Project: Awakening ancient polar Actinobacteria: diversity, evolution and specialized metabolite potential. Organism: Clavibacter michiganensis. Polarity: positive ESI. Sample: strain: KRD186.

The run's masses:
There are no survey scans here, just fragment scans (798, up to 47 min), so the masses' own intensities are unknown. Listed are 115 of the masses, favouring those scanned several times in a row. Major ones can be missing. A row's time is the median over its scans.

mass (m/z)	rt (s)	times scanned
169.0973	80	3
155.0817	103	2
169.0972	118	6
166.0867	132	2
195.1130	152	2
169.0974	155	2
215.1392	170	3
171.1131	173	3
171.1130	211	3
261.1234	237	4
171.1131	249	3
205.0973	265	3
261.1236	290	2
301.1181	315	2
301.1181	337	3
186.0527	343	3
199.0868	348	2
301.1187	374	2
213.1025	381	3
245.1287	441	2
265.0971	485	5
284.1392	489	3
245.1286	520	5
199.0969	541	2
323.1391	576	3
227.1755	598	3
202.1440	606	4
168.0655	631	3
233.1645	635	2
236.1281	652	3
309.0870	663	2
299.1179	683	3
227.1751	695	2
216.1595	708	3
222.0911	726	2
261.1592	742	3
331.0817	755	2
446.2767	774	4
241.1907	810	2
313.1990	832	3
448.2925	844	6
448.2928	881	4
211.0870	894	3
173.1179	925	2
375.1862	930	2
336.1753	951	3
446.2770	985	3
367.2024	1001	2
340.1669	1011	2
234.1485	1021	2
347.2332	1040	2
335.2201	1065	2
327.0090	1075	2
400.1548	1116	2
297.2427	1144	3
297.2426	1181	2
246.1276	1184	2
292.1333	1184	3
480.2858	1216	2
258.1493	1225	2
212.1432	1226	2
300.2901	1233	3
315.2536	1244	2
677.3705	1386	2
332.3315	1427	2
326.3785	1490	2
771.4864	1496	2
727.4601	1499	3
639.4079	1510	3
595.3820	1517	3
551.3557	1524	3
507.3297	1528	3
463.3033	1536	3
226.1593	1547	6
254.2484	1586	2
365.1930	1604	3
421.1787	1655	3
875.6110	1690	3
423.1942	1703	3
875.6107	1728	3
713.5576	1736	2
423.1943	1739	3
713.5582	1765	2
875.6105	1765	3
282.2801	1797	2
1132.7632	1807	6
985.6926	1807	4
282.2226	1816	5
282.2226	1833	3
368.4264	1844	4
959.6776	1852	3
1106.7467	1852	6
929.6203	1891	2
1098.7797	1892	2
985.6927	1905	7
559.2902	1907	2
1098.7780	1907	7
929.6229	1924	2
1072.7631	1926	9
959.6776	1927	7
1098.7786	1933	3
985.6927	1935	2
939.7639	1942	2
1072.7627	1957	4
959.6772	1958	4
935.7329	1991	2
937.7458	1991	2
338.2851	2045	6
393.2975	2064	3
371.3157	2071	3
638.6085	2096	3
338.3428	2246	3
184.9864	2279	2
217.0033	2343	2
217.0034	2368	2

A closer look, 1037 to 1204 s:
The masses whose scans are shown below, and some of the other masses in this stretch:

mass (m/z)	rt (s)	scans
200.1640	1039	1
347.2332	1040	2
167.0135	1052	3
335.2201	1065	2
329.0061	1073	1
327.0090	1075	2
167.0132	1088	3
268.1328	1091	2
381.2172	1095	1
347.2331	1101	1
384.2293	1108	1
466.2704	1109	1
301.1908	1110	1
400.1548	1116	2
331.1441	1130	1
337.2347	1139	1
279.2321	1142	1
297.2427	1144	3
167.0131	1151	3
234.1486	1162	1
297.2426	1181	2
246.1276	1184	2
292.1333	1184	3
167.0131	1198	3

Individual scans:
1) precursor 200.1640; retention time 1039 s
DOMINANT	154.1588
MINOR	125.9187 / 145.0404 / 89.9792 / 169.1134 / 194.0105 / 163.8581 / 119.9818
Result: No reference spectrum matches. No confident formula. Precursor loses CH2O2 to 154.1588. Low-mass fragments fit 154.1588 C10H20N+.

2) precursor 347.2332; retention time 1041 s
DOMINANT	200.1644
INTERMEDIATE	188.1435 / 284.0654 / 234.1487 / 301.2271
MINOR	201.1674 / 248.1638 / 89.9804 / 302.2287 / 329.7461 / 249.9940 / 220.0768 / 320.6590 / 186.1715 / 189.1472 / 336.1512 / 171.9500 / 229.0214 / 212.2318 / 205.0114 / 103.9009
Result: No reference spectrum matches. Formula candidates: C20H31N2O3+, score 0.44. Precursor loses CH2O2 to 301.2271.

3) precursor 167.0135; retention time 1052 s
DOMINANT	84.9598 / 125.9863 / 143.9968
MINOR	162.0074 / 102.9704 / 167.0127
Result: Reads as inorganic or metal-containing ion.

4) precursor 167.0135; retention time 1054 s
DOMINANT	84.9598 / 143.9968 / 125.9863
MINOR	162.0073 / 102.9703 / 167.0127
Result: Reads as inorganic or metal-containing ion.

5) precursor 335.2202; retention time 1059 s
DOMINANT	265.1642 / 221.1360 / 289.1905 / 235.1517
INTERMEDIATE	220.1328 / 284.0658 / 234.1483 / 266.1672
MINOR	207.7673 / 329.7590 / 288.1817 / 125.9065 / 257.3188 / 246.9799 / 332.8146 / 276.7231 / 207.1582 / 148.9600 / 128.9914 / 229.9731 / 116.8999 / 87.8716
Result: Ion formula C18H32NaO4+; adduct and structure open. Another ion of the same compound would help confirm this. Much of the strong signal is not assigned to this ion.

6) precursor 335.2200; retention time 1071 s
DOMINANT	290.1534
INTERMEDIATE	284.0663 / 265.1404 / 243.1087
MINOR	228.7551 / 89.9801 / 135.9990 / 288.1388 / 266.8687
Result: Tentative composition C18H32NaO4+. Another ion of the same compound would help confirm this. Much of the strong signal is not assigned to this ion.

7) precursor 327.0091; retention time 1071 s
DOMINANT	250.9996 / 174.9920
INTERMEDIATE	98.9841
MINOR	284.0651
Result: C9H19Cl3O4P+; most likely C9H18Cl3O4P as [M+H]+. No structure assigned. Likely class: Organic phosphoric acids and derivatives.
Peaks:
  250.9996 C6H14Cl2O4P+ (loss of C3H5Cl)

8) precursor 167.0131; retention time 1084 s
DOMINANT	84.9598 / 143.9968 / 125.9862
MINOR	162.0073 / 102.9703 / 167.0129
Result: Reads as inorganic or metal-containing ion.

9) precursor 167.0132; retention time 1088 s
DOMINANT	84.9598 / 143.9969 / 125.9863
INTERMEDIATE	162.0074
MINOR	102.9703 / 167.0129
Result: Reads as inorganic or metal-containing ion.

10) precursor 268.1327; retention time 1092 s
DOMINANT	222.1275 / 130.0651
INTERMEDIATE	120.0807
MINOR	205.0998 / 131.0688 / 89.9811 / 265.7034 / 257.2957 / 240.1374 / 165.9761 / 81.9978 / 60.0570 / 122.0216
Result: C17H18NO2+; most likely C17H17NO2 as [M+H]+. No structure assigned.
Peaks:
  120.0807 C8H10N+
  130.0651 C9H8N+
  222.1275 C16H16N+ (loss of CH2O2)
Possible structures for C17H17NO2 [M+H]+ (probability):
  2-(1,3-dihydroisoindol-2-yl)-3-phenylpropanoic acid, O=C(O)C(Cc1ccccc1)N1Cc2ccccc2C1 (17%)
  1-benzyl-1,2,3,4-tetrahydroisoquinoline-3-carboxylic acid, O=C(O)C1Cc2ccccc2C(Cc2ccccc2)N1 (6%)
  O=C(O)C(Cc1ccccc1)NC=Cc1ccccc1 (in silico) (3%)
  not listed (74%)

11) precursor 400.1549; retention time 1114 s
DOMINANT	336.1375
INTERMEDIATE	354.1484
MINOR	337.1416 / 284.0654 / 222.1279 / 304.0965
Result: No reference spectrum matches. No confident formula. Precursor loses CH2O2 to 354.1484, CH2O2 + H2O to 336.1375.

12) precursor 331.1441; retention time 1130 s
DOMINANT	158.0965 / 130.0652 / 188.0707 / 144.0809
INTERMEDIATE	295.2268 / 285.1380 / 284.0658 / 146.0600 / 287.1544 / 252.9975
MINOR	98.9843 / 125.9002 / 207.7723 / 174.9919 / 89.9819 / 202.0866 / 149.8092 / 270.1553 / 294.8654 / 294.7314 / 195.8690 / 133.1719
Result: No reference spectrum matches. Formula candidates: C13H23N4O4S+, score 0.46; C21H19N2O2+, score 0.13. Precursor loses CO2 to 287.1544, CH2O2 to 285.1380. Low-mass fragments fit 158.0965 C11H12N+, 144.0809 C10H10N+, 130.0652 C9H8N+. Possible markers: 130.0652 (indole methylene).

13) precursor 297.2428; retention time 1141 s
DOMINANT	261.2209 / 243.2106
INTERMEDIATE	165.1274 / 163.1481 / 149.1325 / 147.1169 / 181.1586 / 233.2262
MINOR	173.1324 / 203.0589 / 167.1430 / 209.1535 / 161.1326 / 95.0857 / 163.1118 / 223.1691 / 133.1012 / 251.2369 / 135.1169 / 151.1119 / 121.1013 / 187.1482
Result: C18H33O3+; most likely C18H32O3 as [M+H]+. No structure assigned.
Peaks:
  95.0857 C7H11+
  133.1012 C10H13+
  147.1169 C11H15+
  149.1325 C11H17+
  161.1326 C12H17+
  163.1118 C11H15O+
  163.1481 C12H19+
  165.1274 C11H17O+
  167.1430 C11H19O+
  181.1586 C12H21O+
  209.1535 C13H21O2+ (loss of C5H12O)
  223.1691 C14H23O2+ (loss of C4H10O)
  233.2262 C17H29+ (loss of CH2O2 + H2O)
  243.2106 C18H27+ (loss of 3 H2O)
  251.2369 C17H31O+ (loss of CH2O2)
  261.2209 C18H29O+ (loss of 2 H2O)

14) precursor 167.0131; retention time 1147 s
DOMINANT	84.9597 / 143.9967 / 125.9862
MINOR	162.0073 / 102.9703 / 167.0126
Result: Reads as inorganic or metal-containing ion.

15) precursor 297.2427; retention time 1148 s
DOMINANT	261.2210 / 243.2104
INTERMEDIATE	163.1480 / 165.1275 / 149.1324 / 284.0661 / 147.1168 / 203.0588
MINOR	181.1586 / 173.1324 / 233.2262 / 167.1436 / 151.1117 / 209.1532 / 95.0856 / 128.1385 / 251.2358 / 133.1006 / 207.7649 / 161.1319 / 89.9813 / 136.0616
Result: C18H33O3+; most likely C18H32O3 as [M+H]+. No structure assigned.
Peaks:
  95.0856 C7H11+
  133.1006 C10H13+
  147.1168 C11H15+
  149.1324 C11H17+
  151.1117 C10H15O+
  161.1319 C12H17+
  163.1480 C12H19+
  165.1275 C11H17O+
  167.1436 C11H19O+
  181.1586 C12H21O+
  209.1532 C13H21O2+ (loss of C5H12O)
  233.2262 C17H29+ (loss of CH2O2 + H2O)
  243.2104 C18H27+ (loss of 3 H2O)
  261.2210 C18H29O+ (loss of 2 H2O)

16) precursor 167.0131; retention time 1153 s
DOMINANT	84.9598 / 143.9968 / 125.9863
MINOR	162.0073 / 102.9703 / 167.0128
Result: Reads as inorganic or metal-containing ion.

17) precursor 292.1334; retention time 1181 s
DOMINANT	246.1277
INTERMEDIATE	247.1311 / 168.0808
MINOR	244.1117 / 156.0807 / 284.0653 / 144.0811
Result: C19H18NO2+; most likely C19H17NO2 as [M+H]+. No structure assigned.
Peaks:
  156.0807 C11H10N+
  168.0808 C12H10N+
  244.1117 C18H14N+ (loss of CH4O2)
  246.1277 C18H16N+ (loss of CH2O2)
Possible structures for C19H17NO2 [M+H]+ (probability):
  3-phenyl-2-(3-phenylpyrrol-1-yl)propanoic acid, O=C(O)C(Cc1ccccc1)n1ccc(-c2ccccc2)c1 (26%)
  2-(naphthalen-2-ylamino)-3-phenylpropanoic acid, O=C(O)C(Cc1ccccc1)Nc1ccc2ccccc2c1 (26%)
  not listed (48%)

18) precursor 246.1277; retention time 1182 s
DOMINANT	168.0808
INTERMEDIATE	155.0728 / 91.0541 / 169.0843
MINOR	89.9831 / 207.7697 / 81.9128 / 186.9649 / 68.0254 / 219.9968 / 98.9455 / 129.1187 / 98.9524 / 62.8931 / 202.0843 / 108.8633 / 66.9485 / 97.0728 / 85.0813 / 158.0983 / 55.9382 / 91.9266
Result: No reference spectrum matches. Formula candidates: C18H16N+, score 0.18. Precursor loses C6H6 to 168.0808.

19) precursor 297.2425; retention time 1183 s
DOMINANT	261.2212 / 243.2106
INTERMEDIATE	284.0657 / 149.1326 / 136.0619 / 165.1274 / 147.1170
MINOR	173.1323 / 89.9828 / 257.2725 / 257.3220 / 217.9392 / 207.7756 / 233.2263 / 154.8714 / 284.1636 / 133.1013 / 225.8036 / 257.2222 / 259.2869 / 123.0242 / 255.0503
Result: C18H33O3+; most likely C18H32O3 as [M+H]+. No structure assigned. This scan alone may not settle the call.
Peaks:
  133.1013 C10H13+
  147.1170 C11H15+
  149.1326 C11H17+
  165.1274 C11H17O+
  233.2263 C17H29+ (loss of CH2O2 + H2O)
  243.2106 C18H27+ (loss of 3 H2O)
  261.2212 C18H29O+ (loss of 2 H2O)

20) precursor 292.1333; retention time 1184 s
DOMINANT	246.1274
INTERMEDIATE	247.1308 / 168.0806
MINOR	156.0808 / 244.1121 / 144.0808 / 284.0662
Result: C19H18NO2+; most likely C19H17NO2 as [M+H]+. No structure assigned.
Peaks:
  156.0808 C11H10N+
  168.0806 C12H10N+
  246.1274 C18H16N+ (loss of CH2O2)
Possible structures for C19H17NO2 [M+H]+ (probability):
  3-phenyl-2-(3-phenylpyrrol-1-yl)propanoic acid, O=C(O)C(Cc1ccccc1)n1ccc(-c2ccccc2)c1 (26%)
  2-(naphthalen-2-ylamino)-3-phenylpropanoic acid, O=C(O)C(Cc1ccccc1)Nc1ccc2ccccc2c1 (26%)
  not listed (48%)

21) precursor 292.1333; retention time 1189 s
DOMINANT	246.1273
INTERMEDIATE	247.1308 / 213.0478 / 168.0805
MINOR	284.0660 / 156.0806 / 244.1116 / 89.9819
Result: C19H18NO2+; most likely C19H17NO2 as [M+H]+. No structure assigned.
Peaks:
  156.0806 C11H10N+
  168.0805 C12H10N+
  246.1273 C18H16N+ (loss of CH2O2)
Possible structures for C19H17NO2 [M+H]+ (probability):
  3-phenyl-2-(3-phenylpyrrol-1-yl)propanoic acid, O=C(O)C(Cc1ccccc1)n1ccc(-c2ccccc2)c1 (26%)
  2-(naphthalen-2-ylamino)-3-phenylpropanoic acid, O=C(O)C(Cc1ccccc1)Nc1ccc2ccccc2c1 (26%)
  not listed (48%)

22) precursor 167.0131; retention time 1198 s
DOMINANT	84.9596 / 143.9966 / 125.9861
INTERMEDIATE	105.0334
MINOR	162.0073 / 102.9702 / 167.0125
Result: Reads as inorganic or metal-containing ion.

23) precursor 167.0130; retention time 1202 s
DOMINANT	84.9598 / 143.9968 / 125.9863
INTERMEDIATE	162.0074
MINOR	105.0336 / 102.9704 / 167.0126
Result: Reads as inorganic or metal-containing ion.

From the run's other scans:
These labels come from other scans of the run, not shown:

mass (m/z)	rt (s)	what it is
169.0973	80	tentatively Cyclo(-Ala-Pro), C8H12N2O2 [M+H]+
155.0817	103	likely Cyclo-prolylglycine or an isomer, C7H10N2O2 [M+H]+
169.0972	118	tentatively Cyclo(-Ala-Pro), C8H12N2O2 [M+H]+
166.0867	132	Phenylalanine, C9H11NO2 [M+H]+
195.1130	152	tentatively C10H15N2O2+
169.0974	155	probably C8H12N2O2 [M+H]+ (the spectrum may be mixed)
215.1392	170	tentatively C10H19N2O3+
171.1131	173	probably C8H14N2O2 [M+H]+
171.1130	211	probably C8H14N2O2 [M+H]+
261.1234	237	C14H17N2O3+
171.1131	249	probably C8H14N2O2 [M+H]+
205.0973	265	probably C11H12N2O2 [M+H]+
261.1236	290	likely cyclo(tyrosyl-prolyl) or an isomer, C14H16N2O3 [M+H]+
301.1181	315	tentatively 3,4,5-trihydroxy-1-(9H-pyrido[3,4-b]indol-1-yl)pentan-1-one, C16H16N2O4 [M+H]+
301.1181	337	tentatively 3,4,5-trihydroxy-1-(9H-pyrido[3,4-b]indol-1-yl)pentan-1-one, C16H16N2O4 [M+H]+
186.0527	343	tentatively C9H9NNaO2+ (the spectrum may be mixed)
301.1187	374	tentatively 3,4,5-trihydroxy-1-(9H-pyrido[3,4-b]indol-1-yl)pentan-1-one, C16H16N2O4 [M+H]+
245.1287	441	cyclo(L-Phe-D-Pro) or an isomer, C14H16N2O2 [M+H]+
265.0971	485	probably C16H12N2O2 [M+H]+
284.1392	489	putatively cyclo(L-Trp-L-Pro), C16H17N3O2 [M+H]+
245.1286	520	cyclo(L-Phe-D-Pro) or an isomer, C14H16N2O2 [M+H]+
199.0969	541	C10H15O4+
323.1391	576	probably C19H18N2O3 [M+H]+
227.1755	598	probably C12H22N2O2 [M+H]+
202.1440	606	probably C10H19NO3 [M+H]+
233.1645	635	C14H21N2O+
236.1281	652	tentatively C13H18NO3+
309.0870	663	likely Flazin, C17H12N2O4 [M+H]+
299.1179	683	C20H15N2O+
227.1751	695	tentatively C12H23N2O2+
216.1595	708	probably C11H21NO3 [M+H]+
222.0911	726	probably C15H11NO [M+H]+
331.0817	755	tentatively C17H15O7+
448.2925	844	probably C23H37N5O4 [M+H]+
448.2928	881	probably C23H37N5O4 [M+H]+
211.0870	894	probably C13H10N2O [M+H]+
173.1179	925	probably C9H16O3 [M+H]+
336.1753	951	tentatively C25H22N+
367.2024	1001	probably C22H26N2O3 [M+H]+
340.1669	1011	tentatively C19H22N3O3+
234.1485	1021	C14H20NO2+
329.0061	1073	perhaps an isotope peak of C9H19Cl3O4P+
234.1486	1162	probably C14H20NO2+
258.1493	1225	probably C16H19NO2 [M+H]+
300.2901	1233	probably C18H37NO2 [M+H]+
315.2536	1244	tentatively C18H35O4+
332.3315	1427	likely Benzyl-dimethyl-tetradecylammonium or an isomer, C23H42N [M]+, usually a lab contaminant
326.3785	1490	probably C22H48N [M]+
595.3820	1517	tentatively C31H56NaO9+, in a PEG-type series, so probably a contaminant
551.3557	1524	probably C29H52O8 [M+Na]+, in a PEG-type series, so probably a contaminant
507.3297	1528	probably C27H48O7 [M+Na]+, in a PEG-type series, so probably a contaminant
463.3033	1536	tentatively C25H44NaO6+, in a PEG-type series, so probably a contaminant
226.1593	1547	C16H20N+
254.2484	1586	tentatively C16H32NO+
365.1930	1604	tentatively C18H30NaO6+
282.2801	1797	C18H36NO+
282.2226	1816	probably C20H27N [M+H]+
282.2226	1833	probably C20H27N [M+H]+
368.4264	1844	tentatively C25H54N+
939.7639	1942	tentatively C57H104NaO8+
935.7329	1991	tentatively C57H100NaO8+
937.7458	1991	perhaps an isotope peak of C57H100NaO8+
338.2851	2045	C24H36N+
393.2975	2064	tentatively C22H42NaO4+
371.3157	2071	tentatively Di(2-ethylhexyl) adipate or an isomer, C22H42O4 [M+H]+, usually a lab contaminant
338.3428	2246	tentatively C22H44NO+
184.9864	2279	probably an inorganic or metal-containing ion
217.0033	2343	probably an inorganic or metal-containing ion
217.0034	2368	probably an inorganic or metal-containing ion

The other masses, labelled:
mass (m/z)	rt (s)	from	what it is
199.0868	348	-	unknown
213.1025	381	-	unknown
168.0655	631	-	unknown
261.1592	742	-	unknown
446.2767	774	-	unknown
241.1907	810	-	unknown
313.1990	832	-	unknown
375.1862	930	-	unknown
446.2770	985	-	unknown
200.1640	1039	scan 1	unknown
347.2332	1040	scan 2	unknown
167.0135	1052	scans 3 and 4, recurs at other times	probably an inorganic or metal-containing ion (perhaps background, or a peak's tail)
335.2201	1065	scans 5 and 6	probably C18H32NaO4+ (the spectrum may be mixed)
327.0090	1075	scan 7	probably C9H18Cl3O4P [M+H]+
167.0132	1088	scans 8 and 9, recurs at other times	probably an inorganic or metal-containing ion (perhaps background, or a peak's tail)
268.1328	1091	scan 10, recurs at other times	probably C17H17NO2 [M+H]+ (perhaps background, or a peak's tail)
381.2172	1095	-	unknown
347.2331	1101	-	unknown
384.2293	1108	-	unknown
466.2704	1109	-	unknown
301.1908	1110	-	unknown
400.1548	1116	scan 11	unknown
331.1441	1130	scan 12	unknown
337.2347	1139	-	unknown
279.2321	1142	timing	probably [M+H-H2O]+ of the molecule that gives 297.2427 (C18H32O3)
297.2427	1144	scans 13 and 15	probably C18H32O3 [M+H]+
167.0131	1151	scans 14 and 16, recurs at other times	probably an inorganic or metal-containing ion (perhaps background, or a peak's tail)
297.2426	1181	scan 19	probably C18H32O3 [M+H]+
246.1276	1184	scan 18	unknown
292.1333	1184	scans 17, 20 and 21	probably C19H17NO2 [M+H]+
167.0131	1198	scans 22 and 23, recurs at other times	probably an inorganic or metal-containing ion (perhaps background, or a peak's tail)
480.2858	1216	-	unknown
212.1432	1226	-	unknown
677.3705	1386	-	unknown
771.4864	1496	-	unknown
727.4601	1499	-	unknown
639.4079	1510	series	likely a PEG-type polymer or detergent, in a series 44.026 Da apart in neutral mass
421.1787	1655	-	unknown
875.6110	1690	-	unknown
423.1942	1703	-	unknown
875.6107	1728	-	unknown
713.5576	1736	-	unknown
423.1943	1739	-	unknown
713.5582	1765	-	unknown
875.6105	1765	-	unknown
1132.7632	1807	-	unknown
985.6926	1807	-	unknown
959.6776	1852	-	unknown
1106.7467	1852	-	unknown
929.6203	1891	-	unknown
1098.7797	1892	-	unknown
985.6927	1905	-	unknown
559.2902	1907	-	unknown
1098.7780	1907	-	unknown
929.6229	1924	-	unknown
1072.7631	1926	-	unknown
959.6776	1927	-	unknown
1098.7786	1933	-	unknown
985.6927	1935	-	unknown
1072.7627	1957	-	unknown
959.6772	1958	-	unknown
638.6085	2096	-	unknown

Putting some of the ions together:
- At 1144 s, 2 masses probably come from one molecule, C18H32O3: 297.2427 [M+H]+ and 279.2321 [M+H-H2O]+.